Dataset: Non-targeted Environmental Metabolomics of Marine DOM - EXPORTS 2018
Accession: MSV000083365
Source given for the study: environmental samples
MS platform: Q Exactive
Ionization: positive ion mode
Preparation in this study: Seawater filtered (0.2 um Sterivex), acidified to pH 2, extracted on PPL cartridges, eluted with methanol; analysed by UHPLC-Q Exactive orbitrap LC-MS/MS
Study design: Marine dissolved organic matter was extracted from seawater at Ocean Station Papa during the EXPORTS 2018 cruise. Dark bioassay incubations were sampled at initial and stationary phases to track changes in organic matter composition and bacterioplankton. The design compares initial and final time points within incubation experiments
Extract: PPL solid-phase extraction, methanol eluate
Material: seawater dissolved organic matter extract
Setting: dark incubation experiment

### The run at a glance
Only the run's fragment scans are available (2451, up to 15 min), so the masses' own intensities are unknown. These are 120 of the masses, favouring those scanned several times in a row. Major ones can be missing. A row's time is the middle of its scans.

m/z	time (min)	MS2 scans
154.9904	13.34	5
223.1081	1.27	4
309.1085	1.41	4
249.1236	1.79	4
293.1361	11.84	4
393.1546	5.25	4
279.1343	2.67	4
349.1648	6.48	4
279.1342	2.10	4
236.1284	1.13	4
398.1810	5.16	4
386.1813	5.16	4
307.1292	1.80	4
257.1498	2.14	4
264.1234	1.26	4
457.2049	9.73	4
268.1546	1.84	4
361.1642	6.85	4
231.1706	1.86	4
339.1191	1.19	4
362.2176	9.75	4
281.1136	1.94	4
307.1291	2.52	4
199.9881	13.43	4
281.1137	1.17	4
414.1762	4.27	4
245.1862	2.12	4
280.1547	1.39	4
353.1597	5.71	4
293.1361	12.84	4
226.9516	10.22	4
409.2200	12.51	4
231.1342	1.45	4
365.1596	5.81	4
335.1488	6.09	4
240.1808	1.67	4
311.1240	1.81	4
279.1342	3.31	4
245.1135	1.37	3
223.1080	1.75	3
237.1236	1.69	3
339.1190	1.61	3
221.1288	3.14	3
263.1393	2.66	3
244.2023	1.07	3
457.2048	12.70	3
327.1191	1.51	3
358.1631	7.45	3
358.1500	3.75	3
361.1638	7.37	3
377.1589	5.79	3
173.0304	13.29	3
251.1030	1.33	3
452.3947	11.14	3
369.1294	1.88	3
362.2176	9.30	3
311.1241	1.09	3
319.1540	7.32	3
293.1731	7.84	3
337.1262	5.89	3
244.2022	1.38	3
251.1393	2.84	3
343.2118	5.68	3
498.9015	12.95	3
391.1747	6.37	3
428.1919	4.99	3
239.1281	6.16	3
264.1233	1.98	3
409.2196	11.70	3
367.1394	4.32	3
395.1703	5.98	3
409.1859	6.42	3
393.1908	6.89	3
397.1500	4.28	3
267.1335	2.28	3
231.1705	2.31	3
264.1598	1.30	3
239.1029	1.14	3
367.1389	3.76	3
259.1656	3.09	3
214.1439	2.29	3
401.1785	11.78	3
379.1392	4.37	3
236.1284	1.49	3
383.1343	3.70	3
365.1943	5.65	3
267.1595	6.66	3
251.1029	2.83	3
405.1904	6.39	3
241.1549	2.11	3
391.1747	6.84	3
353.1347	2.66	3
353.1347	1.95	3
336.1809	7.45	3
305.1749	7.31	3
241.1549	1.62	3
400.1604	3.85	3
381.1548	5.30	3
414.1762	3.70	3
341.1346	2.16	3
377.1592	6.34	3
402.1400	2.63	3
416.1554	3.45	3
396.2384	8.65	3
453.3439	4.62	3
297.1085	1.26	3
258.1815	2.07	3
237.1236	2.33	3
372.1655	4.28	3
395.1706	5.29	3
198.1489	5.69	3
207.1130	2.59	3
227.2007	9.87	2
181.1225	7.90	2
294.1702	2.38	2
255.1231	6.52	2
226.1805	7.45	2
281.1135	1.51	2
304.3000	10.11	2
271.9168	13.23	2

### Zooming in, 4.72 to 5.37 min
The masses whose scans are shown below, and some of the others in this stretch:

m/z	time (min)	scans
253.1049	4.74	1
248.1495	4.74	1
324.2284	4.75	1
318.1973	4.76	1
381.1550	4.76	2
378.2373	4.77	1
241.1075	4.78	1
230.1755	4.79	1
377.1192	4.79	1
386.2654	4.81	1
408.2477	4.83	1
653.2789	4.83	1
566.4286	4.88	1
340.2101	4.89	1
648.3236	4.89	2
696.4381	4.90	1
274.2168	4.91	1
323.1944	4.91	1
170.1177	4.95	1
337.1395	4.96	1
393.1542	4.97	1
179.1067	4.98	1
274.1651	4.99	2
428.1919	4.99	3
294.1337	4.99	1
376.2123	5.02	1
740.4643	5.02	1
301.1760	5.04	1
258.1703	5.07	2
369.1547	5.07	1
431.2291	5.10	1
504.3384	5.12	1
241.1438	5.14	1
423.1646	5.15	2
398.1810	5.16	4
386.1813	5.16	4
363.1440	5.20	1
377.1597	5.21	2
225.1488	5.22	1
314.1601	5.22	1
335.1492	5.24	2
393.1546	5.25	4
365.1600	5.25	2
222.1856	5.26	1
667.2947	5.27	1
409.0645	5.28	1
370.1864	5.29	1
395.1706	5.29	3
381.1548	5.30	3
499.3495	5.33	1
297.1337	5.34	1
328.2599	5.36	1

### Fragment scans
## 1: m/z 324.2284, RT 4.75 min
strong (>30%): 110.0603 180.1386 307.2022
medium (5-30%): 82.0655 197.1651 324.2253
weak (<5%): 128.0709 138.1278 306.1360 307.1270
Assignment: The ion is C17H30N3O3+.
Fragment ions:
  82.0655 C5H8N+
  110.0603 C6H8NO+
  180.1386 C11H18NO+
  197.1651 C11H21N2O+
  307.2022 C17H27N2O3+
  324.2253 precursor

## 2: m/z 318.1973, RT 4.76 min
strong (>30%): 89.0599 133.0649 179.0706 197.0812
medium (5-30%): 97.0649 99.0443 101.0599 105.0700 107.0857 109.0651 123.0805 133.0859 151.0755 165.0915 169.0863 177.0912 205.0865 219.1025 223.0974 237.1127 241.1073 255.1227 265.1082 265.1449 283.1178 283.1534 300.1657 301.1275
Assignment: Fragments with one fitting formula: 109.0651 C7H9O+, 107.0857 C8H11+, 105.0700 C8H9+, 101.0599 C5H9O2+, 99.0443 C5H7O2+, 97.0649 C6H9O+, 89.0599 C4H9O2+. Possible markers: 89.0599 (polyethylene glycol unit). No confident formula. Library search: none.

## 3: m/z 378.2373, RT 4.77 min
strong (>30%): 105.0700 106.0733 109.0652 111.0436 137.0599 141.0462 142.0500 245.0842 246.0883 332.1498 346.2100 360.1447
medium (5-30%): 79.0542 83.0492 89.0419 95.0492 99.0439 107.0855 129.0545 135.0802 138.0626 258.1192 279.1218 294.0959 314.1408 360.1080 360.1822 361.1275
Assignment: Fragments with one fitting formula: 142.0500 C6H8NO3+, 135.0802 C9H11O+, 129.0545 C6H9O3+, 109.0652 C7H9O+, 107.0855 C8H11+, 105.0700 C8H9+, 99.0439 C5H7O2+, 95.0492 C6H7O+, 83.0492 C5H7O+, 79.0542 C6H7+. No confident formula. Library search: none.

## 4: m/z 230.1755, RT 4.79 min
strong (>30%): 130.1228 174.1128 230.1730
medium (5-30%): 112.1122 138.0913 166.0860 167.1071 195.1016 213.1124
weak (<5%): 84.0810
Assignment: [M+H]+ of C12H23NO3, probably Icaridin, CCC(C)OC(=O)N1CCCCC1CCO.
Fragment ions:
  112.1122 C7H14N+
  130.1228 C7H16NO+
  167.1071 C10H15O2+
  174.1128 C8H16NO3+
  230.1730 precursor
Chance of each structure for C12H23NO3 [M+H]+:
  Icaridin, CCC(C)OC(=O)N1CCCCC1CCO: 0.79
  something else: 0.21

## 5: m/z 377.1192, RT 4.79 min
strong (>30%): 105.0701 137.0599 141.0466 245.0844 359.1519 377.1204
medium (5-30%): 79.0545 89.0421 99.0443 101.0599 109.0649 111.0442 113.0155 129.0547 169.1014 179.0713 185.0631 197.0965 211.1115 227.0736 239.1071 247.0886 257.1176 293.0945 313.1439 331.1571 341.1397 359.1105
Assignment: Reads as calcium adduct ion (CaC17H25N2O3S+).

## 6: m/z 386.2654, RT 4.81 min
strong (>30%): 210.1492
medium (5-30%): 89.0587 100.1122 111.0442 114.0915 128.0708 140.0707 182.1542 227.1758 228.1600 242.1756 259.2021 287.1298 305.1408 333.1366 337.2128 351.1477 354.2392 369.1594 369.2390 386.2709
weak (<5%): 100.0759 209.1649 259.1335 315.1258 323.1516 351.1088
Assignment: C19H36N3O5+; most likely C19H35N3O5 as [M+H]+. No structure assigned.
Fragment ions:
  100.0759 C5H10NO+
  100.1122 C6H14N+
  111.0442 C6H7O2+
  114.0915 C6H12NO+
  128.0708 C6H10NO2+
  140.0707 C7H10NO2+
  182.1542 C11H20NO+
  209.1649 C12H21N2O+
  210.1492 C12H20NO2+
  227.1758 C12H23N2O2+
  228.1600 C12H22NO3+
  242.1756 C13H24NO3+
  259.2021 C13H27N2O3+
  337.2128 C18H29N2O4+
  354.2392 C18H32N3O4+
  369.2390 C19H33N2O5+

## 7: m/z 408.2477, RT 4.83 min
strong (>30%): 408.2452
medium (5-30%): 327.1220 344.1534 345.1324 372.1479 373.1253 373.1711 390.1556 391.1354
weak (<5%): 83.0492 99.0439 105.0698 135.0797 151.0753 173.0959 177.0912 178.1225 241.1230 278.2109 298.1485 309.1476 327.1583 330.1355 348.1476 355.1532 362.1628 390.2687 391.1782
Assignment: Comes out with scan 6, and together they fit one molecule, C19H35N3O5, as [M+H]+ there and [M+Na]+ here. That would make the ion C19H35N3NaO5+.

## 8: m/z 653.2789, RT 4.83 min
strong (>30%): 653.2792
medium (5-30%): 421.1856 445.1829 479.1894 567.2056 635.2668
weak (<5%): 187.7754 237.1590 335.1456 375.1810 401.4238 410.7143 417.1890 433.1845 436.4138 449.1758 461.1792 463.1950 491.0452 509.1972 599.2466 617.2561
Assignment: Formula only (level 4): C35H42FN2O7P, [M+H]+.
Fragment ions:
  237.1590 C13H21N2O2+
  335.1456 C22H20FO2+
  479.1894 C27H29FN2O3P+
  567.2056 C30H33FN2O6P+
  599.2466 C35H37FN2O4P+
  617.2561 C35H39FN2O5P+
  635.2668 C35H41FN2O6P+
  653.2792 precursor

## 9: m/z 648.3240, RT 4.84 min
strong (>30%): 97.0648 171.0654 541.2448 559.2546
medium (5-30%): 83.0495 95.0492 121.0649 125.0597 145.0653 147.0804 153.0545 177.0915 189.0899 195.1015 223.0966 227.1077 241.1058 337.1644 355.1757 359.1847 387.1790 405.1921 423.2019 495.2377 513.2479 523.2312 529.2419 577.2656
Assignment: Fragments with one fitting formula: 171.0654 C8H11O4+, 153.0545 C8H9O3+, 125.0597 C7H9O2+, 121.0649 C8H9O+, 97.0648 C6H9O+, 95.0492 C6H7O+, 83.0495 C5H7O+. No confident formula. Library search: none.

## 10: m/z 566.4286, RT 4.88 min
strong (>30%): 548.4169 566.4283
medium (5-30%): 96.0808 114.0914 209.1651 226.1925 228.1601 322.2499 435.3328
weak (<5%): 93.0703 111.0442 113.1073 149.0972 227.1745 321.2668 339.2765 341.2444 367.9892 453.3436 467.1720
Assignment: Tentatively O=C1CCCCCNC(=O)CCCCCNC(=O)CCCCCNC(=O)CCCCCNC(=O)CCCCCN1 (C30H55N5O5, [M+H]+).
Fragment ions:
  93.0703 C7H9+
  96.0808 C6H10N+
  111.0442 C6H7O2+
  113.1073 C6H13N2+
  114.0914 C6H12NO+
  149.0972 C10H13O+
  209.1651 C12H21N2O+
  226.1925 C12H24N3O+
  228.1601 C12H22NO3+
  322.2499 C18H32N3O2+
  339.2765 C18H35N4O2+
  341.2444 C18H33N2O4+
  435.3328 C24H43N4O3+
  453.3436 C24H45N4O4+
  548.4169 C30H54N5O4+
  566.4283 precursor
Chance of each structure for C30H55N5O5 [M+H]+:
  O=C1CCCCCNC(=O)CCCCCNC(=O)CCCCCNC(=O)CCCCCNC(=O)CCCCCN1: 0.58
  something else: 0.42

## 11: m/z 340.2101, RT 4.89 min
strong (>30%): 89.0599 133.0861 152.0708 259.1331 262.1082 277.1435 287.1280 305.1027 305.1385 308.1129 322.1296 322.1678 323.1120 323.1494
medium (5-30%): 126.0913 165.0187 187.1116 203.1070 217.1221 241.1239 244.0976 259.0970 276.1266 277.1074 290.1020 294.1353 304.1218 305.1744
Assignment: Fragments with one fitting formula: 152.0708 C8H10NO2+, 133.0861 C6H13O3+, 126.0913 C7H12NO+, 89.0599 C4H9O2+. Possible markers: 133.0861 (polyethylene glycol unit), 89.0599 (polyethylene glycol unit). No confident formula. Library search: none.

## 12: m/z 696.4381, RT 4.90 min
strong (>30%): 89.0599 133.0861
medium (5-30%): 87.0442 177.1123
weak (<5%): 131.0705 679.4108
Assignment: [M+NH4]+ of C30H62O16, probably HO-PEG15-OH, OCCOCCOCCOCCOCCOCCOCCOCCOCCOCCOCCOCCOCCOCCOCCO. Class: Organooxygen compounds.
Fragment ions:
  87.0442 C4H7O2+
  89.0599 C4H9O2+
  131.0705 C6H11O3+
  133.0861 C6H13O3+
  177.1123 C8H17O4+
Chance of each structure for C30H62O16 [M+NH4]+:
  HO-PEG15-OH, OCCOCCOCCOCCOCCOCCOCCOCCOCCOCCOCCOCCOCCOCCOCCO: 0.89
  something else: 0.11

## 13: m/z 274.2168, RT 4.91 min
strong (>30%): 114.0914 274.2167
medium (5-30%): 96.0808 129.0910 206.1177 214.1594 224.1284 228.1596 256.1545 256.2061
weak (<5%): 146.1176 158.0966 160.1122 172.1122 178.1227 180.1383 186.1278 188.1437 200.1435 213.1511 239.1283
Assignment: Ion formula probably C18H28NO+.
Fragment ions:
  96.0808 C6H10N+
  114.0914 C6H12NO+
  158.0966 C11H12N+
  160.1122 C11H14N+
  172.1122 C12H14N+
  178.1227 C11H16NO+
  180.1383 C11H18NO+
  186.1278 C13H16N+
  188.1437 C13H18N+
  200.1435 C14H18N+
  214.1594 C15H20N+
  256.2061 C18H26N+
  274.2167 precursor

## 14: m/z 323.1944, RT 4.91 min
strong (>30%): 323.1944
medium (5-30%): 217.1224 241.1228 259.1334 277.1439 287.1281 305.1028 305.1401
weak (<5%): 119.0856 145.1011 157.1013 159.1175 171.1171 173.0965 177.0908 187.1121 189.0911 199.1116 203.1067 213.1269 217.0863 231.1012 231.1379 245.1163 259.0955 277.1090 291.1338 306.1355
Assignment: C15H28N2NaO4+; most likely C15H28N2O4 as [M+Na]+. No structure assigned. This ion alone may not settle the call.
Fragment ions:
  119.0856 C9H11+
  145.1011 C11H13+
  157.1013 C12H13+
  159.1175 C12H15+
  171.1171 C13H15+
  173.0965 C12H13O+
  177.0908 C11H13O2+
  187.1121 C13H15O+
  189.0911 C12H13O2+
  199.1116 C14H15O+
  203.1067 C13H15O2+
  217.1224 C14H17O2+
  231.1379 C15H19O2+
  323.1944 precursor

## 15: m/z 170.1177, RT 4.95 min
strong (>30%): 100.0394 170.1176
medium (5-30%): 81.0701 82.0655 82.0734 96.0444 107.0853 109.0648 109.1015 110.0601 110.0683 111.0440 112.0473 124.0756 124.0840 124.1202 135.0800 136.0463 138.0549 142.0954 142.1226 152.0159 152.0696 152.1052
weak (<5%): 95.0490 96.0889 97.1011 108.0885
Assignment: C9H16NO2+; most likely C9H15NO2 as [M+H]+. No structure assigned.
Fragment ions:
  81.0701 C6H9+
  82.0655 C5H8N+
  95.0490 C6H7O+
  96.0444 C5H6NO+
  97.1011 C7H13+
  100.0394 C4H6NO2+
  107.0853 C8H11+
  109.0648 C7H9O+
  109.1015 C8H13+
  110.0601 C6H8NO+
  111.0440 C6H7O2+
  124.0756 C7H10NO+
  135.0800 C9H11O+
  142.1226 C8H16NO+
  170.1176 precursor

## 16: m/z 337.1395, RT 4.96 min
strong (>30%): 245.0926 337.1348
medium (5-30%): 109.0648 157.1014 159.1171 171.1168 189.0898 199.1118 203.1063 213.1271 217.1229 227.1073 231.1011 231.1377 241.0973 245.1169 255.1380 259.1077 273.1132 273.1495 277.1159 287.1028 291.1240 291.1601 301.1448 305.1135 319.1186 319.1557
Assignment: Precursor loses CH4O to 305.1135. Fragments with one fitting formula: 171.1168 C13H15+, 159.1171 C12H15+, 157.1014 C12H13+, 109.0648 C7H9O+. Ranked ion formulas (unconfirmed): C16H21N2O6+, score 0.41. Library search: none.

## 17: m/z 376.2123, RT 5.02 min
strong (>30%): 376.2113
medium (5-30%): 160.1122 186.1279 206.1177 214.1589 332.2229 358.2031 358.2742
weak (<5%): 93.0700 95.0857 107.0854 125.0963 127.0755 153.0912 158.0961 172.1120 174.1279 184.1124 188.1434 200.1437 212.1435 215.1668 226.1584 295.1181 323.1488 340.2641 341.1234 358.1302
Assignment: Ion formula probably C21H30NO5+.
Fragment ions:
  93.0700 C7H9+
  95.0857 C7H11+
  107.0854 C8H11+
  125.0963 C8H13O+
  127.0755 C7H11O2+
  153.0912 C9H13O2+
  158.0961 C11H12N+
  160.1122 C11H14N+
  172.1120 C12H14N+
  174.1279 C12H16N+
  184.1124 C13H14N+
  186.1279 C13H16N+
  188.1434 C13H18N+
  200.1437 C14H18N+
  206.1177 C12H16NO2+
  212.1435 C15H18N+
  214.1589 C15H20N+
  215.1668 C15H21N+•
  226.1584 C16H20N+
  332.2229 C20H30NO3+
  376.2113 precursor

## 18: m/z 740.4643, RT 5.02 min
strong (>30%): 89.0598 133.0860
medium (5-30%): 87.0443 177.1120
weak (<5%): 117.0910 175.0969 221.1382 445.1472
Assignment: [M+NH4]+ of C32H66O17, probably HO-PEG16-OH, OCCOCCOCCOCCOCCOCCOCCOCCOCCOCCOCCOCCOCCOCCOCCOCCO.
Fragment ions:
  87.0443 C4H7O2+
  89.0598 C4H9O2+
  133.0860 C6H13O3+
  177.1120 C8H17O4+
  221.1382 C10H21O5+
Chance of each structure for C32H66O17 [M+NH4]+:
  HO-PEG16-OH, OCCOCCOCCOCCOCCOCCOCCOCCOCCOCCOCCOCCOCCOCCOCCOCCO: 0.83
  something else: 0.17

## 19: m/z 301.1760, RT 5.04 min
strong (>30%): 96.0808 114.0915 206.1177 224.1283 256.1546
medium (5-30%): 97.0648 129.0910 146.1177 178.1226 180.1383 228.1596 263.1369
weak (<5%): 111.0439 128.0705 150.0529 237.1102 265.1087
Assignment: The ion is C14H25N2O5+. Class: Fatty Acyls.
Fragment ions:
  96.0808 C6H10N+
  97.0648 C6H9O+
  114.0915 C6H12NO+
  128.0705 C6H10NO2+
  129.0910 C7H13O2+
  146.1177 C7H16NO2+
  178.1226 C11H16NO+
  180.1383 C11H18NO+
  206.1177 C12H16NO2+
  224.1283 C12H18NO3+
  228.1596 C12H22NO3+
  256.1546 C13H22NO4+

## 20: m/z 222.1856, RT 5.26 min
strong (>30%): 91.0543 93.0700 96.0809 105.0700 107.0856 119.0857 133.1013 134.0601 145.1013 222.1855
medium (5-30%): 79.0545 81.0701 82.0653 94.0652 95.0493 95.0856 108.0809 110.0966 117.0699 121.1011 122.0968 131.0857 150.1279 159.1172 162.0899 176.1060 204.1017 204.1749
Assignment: The ion is C14H24NO+.
Fragment ions:
  79.0545 C6H7+
  81.0701 C6H9+
  82.0653 C5H8N+
  91.0543 C7H7+
  93.0700 C7H9+
  94.0652 C6H8N+
  95.0493 C6H7O+
  95.0856 C7H11+
  96.0809 C6H10N+
  105.0700 C8H9+
  107.0856 C8H11+
  108.0809 C7H10N+
  110.0966 C7H12N+
  117.0699 C9H9+
  119.0857 C9H11+
  121.1011 C9H13+
  122.0968 C8H12N+
  133.1013 C10H13+
  145.1013 C11H13+
  150.1279 C10H16N+
  159.1172 C12H15+
  204.1749 C14H22N+
  222.1855 precursor

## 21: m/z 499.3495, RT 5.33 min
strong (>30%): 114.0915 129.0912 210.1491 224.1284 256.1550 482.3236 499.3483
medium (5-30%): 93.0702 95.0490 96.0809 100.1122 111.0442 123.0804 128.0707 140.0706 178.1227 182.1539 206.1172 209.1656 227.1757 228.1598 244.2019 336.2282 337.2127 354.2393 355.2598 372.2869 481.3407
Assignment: C25H47N4O6+; most likely C25H46N4O6 as [M+H]+. No structure assigned.
Fragment ions:
  93.0702 C7H9+
  95.0490 C6H7O+
  96.0809 C6H10N+
  100.1122 C6H14N+
  111.0442 C6H7O2+
  114.0915 C6H12NO+
  128.0707 C6H10NO2+
  129.0912 C7H13O2+
  140.0706 C7H10NO2+
  178.1227 C11H16NO+
  182.1539 C11H20NO+
  206.1172 C12H16NO2+
  209.1656 C12H21N2O+
  210.1491 C12H20NO2+
  224.1284 C12H18NO3+
  227.1757 C12H23N2O2+
  228.1598 C12H22NO3+
  244.2019 C12H26N3O2+
  256.1550 C13H22NO4+
  336.2282 C18H30N3O3+
  337.2127 C18H29N2O4+
  354.2393 C18H32N3O4+
  355.2598 C19H35N2O4+
  372.2869 C19H38N3O4+
  481.3407 C25H45N4O5+
  482.3236 C25H44N3O6+
  499.3483 precursor

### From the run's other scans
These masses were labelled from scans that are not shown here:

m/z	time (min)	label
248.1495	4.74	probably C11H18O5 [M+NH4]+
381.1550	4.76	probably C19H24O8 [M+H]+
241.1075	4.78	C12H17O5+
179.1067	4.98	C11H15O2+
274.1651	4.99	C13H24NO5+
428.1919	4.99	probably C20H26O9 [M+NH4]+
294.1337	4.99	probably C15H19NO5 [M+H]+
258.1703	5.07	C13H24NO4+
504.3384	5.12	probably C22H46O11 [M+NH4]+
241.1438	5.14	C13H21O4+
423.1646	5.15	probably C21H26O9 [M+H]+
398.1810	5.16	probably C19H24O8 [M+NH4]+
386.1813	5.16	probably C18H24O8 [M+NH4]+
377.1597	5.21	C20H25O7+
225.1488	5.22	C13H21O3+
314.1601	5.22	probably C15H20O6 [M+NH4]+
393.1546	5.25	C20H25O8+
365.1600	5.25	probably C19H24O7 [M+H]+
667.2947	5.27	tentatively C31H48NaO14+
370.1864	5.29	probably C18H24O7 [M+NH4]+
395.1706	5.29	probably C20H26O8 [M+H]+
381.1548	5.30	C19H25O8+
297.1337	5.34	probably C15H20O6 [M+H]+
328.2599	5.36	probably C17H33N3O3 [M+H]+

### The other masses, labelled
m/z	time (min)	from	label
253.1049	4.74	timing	probably [M+Na]+ of the molecule that gives 248.1495 (C11H18O5)
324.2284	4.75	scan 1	C17H30N3O3+
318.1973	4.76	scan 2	unknown
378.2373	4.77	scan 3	unknown
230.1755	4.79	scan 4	likely Icaridin, C12H23NO3 [M+H]+
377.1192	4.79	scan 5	probably a calcium adduct ion
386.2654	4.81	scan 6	probably C19H35N3O5 [M+H]+
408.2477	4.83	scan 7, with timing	probably [M+Na]+ of the molecule that gives 386.2654 (C19H35N3O5)
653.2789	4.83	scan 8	probably C35H42FN2O7P [M+H]+
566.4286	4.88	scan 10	tentatively O=C1CCCCCNC(=O)CCCCCNC(=O)CCCCCNC(=O)CCCCCNC(=O)CCCCCN1, C30H55N5O5 [M+H]+, usually a lab contaminant
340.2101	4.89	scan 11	unknown
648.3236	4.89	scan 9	unknown
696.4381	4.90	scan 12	likely HO-PEG15-OH, C30H62O16 [M+NH4]+, usually a lab contaminant
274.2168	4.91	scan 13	tentatively C18H28NO+
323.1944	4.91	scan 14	probably C15H28N2O4 [M+Na]+
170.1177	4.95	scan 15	probably C9H15NO2 [M+H]+
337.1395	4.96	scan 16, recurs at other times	unknown (perhaps background, or a peak's tail)
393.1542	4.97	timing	probably [M+H-H2O]+ of the molecule that gives 428.1919 (C20H26O9)
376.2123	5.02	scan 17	tentatively C21H30NO5+
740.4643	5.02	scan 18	likely HO-PEG16-OH, C32H66O17 [M+NH4]+, usually a lab contaminant
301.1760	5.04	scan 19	C14H25N2O5+
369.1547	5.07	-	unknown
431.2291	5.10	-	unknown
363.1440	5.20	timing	probably [M+H-H2O]+ of the molecule that gives 398.1810 (C19H24O8)
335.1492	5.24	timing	probably [M+H-H2O]+ of the molecule that gives 370.1864 (C18H24O7)
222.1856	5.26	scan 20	C14H24NO+
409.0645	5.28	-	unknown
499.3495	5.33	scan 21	probably C25H46N4O6 [M+H]+

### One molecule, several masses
- At 4.74 min, 2 masses probably come from one molecule, C11H18O5: 248.1495 [M+NH4]+ and 253.1049 [M+Na]+.
- At 4.81 min, 2 masses probably come from one molecule, C19H35N3O5: 386.2654 [M+H]+ and 408.2477 [M+Na]+.
- At 4.99 min, 2 masses probably come from one molecule, C20H26O9: 428.1919 [M+NH4]+ and 393.1542 [M+H-H2O]+.
- At 5.16 min, 2 masses probably come from one molecule, C19H24O8: 398.1810 [M+NH4]+ and 363.1440 [M+H-H2O]+.
- At 5.29 min, 2 masses probably come from one molecule, C18H24O7: 370.1864 [M+NH4]+ and 335.1492 [M+H-H2O]+.